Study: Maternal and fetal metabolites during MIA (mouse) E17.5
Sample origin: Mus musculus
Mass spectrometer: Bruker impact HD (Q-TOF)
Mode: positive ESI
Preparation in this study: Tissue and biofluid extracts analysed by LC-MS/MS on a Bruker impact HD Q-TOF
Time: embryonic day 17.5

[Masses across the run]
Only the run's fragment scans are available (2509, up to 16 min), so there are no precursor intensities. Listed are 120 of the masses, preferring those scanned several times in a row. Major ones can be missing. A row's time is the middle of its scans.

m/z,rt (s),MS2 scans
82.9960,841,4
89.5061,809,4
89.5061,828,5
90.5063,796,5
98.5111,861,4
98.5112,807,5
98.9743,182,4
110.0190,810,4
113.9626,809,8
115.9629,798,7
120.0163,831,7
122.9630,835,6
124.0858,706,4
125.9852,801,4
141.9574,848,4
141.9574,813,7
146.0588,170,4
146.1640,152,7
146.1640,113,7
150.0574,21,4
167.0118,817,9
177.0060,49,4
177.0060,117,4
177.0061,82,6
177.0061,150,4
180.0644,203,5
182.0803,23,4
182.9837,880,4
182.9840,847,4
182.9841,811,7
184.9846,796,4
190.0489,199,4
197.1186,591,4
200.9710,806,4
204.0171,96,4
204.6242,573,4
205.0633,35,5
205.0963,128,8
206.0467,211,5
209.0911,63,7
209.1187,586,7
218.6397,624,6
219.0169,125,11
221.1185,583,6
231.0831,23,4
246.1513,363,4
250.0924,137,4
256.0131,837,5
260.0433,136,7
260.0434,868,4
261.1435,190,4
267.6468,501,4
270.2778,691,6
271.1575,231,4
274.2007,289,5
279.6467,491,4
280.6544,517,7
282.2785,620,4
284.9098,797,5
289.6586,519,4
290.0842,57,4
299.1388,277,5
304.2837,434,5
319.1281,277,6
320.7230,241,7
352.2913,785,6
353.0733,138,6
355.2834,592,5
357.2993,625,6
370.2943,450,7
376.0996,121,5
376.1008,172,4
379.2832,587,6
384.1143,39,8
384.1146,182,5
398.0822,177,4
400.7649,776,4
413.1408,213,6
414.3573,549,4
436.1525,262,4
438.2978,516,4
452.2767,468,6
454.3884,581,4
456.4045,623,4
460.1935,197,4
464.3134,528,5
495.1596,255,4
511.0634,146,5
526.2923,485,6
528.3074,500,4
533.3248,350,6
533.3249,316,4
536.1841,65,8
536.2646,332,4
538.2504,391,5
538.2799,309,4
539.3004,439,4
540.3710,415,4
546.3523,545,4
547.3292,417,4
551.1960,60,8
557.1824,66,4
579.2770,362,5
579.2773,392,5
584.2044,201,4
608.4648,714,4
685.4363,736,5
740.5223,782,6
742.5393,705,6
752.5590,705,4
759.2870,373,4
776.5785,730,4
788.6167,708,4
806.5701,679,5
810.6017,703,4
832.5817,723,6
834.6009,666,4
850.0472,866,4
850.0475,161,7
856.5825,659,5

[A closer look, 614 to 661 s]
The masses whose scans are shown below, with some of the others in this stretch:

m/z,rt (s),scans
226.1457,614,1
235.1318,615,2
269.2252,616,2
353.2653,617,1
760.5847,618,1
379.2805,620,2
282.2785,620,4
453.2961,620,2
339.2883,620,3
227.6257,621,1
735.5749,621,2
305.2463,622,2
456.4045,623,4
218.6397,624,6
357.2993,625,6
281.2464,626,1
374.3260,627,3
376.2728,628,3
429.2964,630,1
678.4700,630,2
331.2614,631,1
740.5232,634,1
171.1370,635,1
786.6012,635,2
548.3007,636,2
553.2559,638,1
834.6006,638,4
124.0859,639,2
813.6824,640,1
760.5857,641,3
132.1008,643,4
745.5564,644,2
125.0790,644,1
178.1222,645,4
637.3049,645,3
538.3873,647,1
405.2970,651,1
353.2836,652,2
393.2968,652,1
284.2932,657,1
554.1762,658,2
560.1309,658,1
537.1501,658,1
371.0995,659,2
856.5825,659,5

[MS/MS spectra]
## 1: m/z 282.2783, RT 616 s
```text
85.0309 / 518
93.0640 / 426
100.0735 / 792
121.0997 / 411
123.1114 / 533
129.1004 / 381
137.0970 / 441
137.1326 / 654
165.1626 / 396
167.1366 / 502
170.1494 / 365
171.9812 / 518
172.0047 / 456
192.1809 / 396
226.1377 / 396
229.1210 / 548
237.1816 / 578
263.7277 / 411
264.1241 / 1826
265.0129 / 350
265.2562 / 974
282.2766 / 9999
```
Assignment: Tentative composition C18H36NO+.

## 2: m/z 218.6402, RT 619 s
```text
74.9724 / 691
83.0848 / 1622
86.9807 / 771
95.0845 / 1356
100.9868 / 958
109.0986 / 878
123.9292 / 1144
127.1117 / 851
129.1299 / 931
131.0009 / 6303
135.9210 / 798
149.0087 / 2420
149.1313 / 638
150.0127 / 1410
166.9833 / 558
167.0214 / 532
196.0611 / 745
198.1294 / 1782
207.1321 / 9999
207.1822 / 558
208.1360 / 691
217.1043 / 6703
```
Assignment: Formula: undetermined. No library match.

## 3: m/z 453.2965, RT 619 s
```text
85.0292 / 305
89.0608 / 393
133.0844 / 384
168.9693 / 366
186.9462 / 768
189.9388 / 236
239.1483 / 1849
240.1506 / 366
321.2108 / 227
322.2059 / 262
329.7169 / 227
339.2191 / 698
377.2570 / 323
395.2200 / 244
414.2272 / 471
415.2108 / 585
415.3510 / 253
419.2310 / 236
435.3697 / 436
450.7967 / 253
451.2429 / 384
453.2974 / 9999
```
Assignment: Ion formula C22H46O7P+; adduct and structure open. This scan alone may not settle the call.

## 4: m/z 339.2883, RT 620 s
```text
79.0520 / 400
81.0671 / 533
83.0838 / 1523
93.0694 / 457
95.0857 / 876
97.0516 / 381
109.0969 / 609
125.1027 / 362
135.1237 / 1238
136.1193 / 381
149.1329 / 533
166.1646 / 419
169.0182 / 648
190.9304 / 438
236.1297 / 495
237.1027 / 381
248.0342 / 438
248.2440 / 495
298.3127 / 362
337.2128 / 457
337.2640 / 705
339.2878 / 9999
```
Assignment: Tentative composition C21H39O3+.

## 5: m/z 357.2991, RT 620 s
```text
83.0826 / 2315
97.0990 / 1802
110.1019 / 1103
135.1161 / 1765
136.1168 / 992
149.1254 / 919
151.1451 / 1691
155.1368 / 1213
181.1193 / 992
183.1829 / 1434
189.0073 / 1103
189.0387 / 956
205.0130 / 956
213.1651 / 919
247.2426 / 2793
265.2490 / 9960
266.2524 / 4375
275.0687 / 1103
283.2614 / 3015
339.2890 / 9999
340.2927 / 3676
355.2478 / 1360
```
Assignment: Ion formula C21H41O4+; adduct and structure open. Some main peaks are unassigned, so the spectrum may be mixed.

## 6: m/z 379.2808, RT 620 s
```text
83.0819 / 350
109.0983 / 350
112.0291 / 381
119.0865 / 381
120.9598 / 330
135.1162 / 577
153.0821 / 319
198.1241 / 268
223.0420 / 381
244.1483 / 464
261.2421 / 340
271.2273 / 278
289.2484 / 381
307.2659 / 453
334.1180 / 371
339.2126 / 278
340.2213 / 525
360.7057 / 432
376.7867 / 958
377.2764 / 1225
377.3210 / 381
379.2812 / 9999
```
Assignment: Ion formula C21H40NaO4+; adduct and structure open. Another ion of the same compound would help confirm this.

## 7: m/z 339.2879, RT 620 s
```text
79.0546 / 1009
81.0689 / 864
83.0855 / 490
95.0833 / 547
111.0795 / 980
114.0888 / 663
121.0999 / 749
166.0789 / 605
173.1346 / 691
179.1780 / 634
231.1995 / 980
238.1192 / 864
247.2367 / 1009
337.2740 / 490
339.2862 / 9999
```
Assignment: Ion C21H39O3+, likely [M+H]+ of C21H38O3; structure open.

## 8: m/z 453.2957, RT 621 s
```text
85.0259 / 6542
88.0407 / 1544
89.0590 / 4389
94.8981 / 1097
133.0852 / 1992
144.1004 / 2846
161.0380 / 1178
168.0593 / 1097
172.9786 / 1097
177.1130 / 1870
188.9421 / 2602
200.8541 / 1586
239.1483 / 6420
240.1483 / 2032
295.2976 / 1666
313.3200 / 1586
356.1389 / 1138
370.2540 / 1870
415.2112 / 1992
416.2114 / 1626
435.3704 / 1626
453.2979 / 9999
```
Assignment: Tentative composition C22H46O7P+. This scan alone may not settle the call.

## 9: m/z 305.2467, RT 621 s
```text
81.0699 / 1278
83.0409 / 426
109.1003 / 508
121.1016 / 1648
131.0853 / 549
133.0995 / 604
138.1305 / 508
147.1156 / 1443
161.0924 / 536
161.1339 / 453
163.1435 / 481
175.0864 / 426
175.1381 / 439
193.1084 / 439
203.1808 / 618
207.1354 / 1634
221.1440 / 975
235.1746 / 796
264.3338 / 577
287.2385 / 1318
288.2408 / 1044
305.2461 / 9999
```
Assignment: Ion formula C20H33O2+; adduct and structure open.

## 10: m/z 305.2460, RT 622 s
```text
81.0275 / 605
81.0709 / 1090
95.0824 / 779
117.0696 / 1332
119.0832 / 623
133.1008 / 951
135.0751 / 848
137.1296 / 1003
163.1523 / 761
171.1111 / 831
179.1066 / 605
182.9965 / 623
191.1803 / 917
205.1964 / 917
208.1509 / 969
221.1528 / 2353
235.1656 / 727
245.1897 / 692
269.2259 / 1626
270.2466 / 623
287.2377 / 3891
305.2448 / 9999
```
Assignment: Tentative composition C20H33O2+.

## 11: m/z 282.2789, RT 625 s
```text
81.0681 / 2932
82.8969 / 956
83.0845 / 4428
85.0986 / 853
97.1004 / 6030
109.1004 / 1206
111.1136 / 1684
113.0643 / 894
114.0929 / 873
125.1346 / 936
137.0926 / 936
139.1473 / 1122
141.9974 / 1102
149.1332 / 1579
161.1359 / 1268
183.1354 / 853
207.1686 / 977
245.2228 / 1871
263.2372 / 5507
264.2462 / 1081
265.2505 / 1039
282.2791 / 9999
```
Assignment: Ion formula C18H36NO+; adduct and structure open.

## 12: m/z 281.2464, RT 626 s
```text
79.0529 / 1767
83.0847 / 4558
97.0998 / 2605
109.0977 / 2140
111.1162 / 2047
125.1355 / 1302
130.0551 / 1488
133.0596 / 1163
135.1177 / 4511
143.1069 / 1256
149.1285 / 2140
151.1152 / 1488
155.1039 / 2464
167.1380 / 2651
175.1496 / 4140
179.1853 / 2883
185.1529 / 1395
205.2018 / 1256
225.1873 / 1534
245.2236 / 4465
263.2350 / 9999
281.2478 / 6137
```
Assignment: Ion formula C18H33O2+; adduct and structure open.

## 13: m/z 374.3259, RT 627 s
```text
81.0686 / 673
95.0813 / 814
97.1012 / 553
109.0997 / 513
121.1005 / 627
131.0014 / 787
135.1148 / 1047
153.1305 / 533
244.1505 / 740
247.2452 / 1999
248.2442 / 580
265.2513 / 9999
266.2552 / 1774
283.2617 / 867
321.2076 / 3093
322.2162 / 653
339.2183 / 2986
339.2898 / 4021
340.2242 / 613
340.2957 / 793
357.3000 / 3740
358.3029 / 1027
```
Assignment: Ion formula C21H44NO4+; adduct and structure open. This scan alone may not settle the call.

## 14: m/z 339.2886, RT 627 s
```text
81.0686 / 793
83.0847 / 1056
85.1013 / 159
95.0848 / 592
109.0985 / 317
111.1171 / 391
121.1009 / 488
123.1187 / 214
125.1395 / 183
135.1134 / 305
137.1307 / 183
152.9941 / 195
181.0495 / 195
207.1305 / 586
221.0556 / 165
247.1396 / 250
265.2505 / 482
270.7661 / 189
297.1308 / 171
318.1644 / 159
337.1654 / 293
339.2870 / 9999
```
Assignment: Ion formula C21H39O3+; adduct and structure open. Possibly formed in the source.

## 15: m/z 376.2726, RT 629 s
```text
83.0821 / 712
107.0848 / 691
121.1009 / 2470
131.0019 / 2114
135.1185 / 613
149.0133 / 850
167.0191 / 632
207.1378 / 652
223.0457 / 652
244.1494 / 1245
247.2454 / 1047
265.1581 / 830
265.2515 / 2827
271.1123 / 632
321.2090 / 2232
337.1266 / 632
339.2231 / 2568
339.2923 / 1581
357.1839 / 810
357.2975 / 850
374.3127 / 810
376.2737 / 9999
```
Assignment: By mass alone: 121.1009 C9H13+, 107.0848 C8H11+. Formula: undetermined. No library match.

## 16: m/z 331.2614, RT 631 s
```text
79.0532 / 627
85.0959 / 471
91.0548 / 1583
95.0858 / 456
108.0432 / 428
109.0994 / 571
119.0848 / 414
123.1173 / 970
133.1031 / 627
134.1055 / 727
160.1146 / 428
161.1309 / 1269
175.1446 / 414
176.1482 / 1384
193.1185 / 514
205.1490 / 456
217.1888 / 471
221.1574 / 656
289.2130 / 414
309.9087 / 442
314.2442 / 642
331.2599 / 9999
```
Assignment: Ion formula C22H35O2+; adduct and structure open. This scan alone may not settle the call.

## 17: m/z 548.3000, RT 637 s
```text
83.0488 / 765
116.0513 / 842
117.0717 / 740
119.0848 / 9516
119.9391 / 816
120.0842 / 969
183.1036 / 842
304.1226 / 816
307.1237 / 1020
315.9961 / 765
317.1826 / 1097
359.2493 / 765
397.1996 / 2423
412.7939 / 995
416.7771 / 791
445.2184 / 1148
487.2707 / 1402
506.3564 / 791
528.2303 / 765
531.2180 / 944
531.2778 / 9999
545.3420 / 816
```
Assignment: Ion C33H42NO6+, likely [M+NH4]+ of C33H38O6; structure open. This scan alone may not settle the call. (p = 0.84).
Annotated peaks: 487.2707 C31H37NO4+•; 397.1996 C24H29O5+; 119.0848 C9H11+; 83.0488 C5H7O+

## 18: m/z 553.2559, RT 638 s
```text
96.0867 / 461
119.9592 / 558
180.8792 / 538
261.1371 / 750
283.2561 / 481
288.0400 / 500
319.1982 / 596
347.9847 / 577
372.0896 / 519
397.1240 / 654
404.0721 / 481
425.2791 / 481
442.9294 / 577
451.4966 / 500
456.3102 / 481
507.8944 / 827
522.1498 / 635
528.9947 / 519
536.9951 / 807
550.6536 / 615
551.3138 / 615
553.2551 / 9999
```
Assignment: Comes out with scan 17, and the two masses fit one molecule, C33H38O6, as [M+NH4]+ there and [M+Na]+ here. That would make the ion C33H38NaO6+.

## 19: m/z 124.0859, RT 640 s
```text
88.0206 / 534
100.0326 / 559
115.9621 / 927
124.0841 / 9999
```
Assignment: Likely inorganic or metal-containing ion. This scan alone may not settle the call. (p = 0.77)

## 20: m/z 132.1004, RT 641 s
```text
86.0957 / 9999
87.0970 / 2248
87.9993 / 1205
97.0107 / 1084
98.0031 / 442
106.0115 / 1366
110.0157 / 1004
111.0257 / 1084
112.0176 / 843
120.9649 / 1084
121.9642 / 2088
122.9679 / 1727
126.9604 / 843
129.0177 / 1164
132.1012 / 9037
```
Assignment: Losses from the precursor: CH2O2 to 86.0957. By mass alone: 86.0957 C5H12N+. Formula: undetermined. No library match.

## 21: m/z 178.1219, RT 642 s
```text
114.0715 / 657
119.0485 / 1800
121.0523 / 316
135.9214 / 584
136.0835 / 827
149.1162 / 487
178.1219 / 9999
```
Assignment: Tentative composition C11H16NO+.

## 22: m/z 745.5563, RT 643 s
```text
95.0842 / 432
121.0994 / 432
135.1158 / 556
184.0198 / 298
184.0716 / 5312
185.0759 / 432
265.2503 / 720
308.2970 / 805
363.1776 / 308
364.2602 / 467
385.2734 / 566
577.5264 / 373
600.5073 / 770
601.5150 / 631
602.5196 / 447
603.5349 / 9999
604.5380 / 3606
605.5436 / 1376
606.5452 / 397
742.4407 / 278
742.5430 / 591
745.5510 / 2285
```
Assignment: Tentative composition C41H79NO8P+. (p = 0.88) Class: Glycerophospholipids. The selected precursor is its M+1 isotope peak.

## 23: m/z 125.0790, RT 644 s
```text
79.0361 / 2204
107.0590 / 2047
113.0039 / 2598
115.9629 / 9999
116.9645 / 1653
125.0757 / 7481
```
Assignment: Losses from the precursor: C2H6O to 79.0361. Formula: undetermined. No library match.

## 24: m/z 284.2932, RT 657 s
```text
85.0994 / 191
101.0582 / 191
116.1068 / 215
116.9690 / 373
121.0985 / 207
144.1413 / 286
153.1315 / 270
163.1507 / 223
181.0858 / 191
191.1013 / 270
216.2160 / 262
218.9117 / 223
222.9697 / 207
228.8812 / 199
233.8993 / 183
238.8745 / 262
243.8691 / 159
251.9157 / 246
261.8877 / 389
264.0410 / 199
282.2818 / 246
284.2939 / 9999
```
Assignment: Tentative composition C18H38NO+. This scan alone may not settle the call.

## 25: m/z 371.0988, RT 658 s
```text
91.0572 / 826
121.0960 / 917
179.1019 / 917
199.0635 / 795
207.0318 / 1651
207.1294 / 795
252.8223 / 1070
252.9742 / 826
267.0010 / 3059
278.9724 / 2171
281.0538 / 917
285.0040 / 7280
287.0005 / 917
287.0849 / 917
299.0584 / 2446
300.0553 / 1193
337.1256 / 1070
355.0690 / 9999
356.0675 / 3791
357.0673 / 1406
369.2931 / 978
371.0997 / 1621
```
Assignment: Likely siloxane background ion. (p = 0.95)

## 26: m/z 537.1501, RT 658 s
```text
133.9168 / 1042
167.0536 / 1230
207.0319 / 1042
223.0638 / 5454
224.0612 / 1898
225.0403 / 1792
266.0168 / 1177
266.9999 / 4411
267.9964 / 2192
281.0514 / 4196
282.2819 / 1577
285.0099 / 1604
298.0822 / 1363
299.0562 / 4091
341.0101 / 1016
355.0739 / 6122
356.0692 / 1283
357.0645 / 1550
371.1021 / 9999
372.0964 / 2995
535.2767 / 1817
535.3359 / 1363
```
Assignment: Likely siloxane background ion. (p = 0.95)

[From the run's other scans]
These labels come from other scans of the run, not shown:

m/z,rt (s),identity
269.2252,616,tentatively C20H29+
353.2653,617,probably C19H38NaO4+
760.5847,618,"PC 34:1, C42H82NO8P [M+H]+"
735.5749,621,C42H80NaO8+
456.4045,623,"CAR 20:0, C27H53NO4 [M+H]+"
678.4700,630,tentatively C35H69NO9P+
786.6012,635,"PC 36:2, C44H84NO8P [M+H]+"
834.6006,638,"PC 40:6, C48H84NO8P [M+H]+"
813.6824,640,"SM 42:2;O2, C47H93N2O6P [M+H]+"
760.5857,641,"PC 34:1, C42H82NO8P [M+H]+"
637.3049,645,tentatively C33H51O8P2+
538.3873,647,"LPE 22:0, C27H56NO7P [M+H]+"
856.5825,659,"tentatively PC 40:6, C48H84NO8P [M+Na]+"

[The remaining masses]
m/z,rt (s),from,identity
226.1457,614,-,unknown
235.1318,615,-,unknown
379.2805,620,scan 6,probably C21H40NaO4+
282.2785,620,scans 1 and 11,tentatively C18H36NO+
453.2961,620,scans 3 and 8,probably C22H46O7P+
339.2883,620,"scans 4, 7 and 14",probably C21H38O3 [M+H]+
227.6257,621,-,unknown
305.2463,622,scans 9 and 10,probably C20H33O2+
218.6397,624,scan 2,unknown
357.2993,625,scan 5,probably C21H41O4+ (the spectrum may be mixed)
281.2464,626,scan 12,probably C18H33O2+
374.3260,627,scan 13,probably C21H44NO4+
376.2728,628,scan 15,unknown
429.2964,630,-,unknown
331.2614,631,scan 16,probably C22H35O2+
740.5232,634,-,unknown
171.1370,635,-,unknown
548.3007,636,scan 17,probably C33H38O6 [M+NH4]+
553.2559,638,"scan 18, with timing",probably [M+Na]+ of the molecule that gives 548.3007 (C33H38O6)
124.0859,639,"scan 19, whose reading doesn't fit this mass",unknown
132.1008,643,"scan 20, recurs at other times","unknown (perhaps background, or a peak's tail)"
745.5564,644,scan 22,perhaps an isotope peak of C41H79NO8P+
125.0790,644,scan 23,unknown
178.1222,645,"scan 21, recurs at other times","tentatively C11H16NO+ (perhaps background, or a peak's tail)"
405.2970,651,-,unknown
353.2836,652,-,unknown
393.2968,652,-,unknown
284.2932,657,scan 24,tentatively C18H38NO+
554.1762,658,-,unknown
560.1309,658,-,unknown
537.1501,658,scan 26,probably a siloxane background ion
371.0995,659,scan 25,probably a siloxane background ion

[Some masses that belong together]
- At 636 s, 2 masses probably come from one molecule, C33H38O6: 548.3007 [M+NH4]+ and 553.2559 [M+Na]+.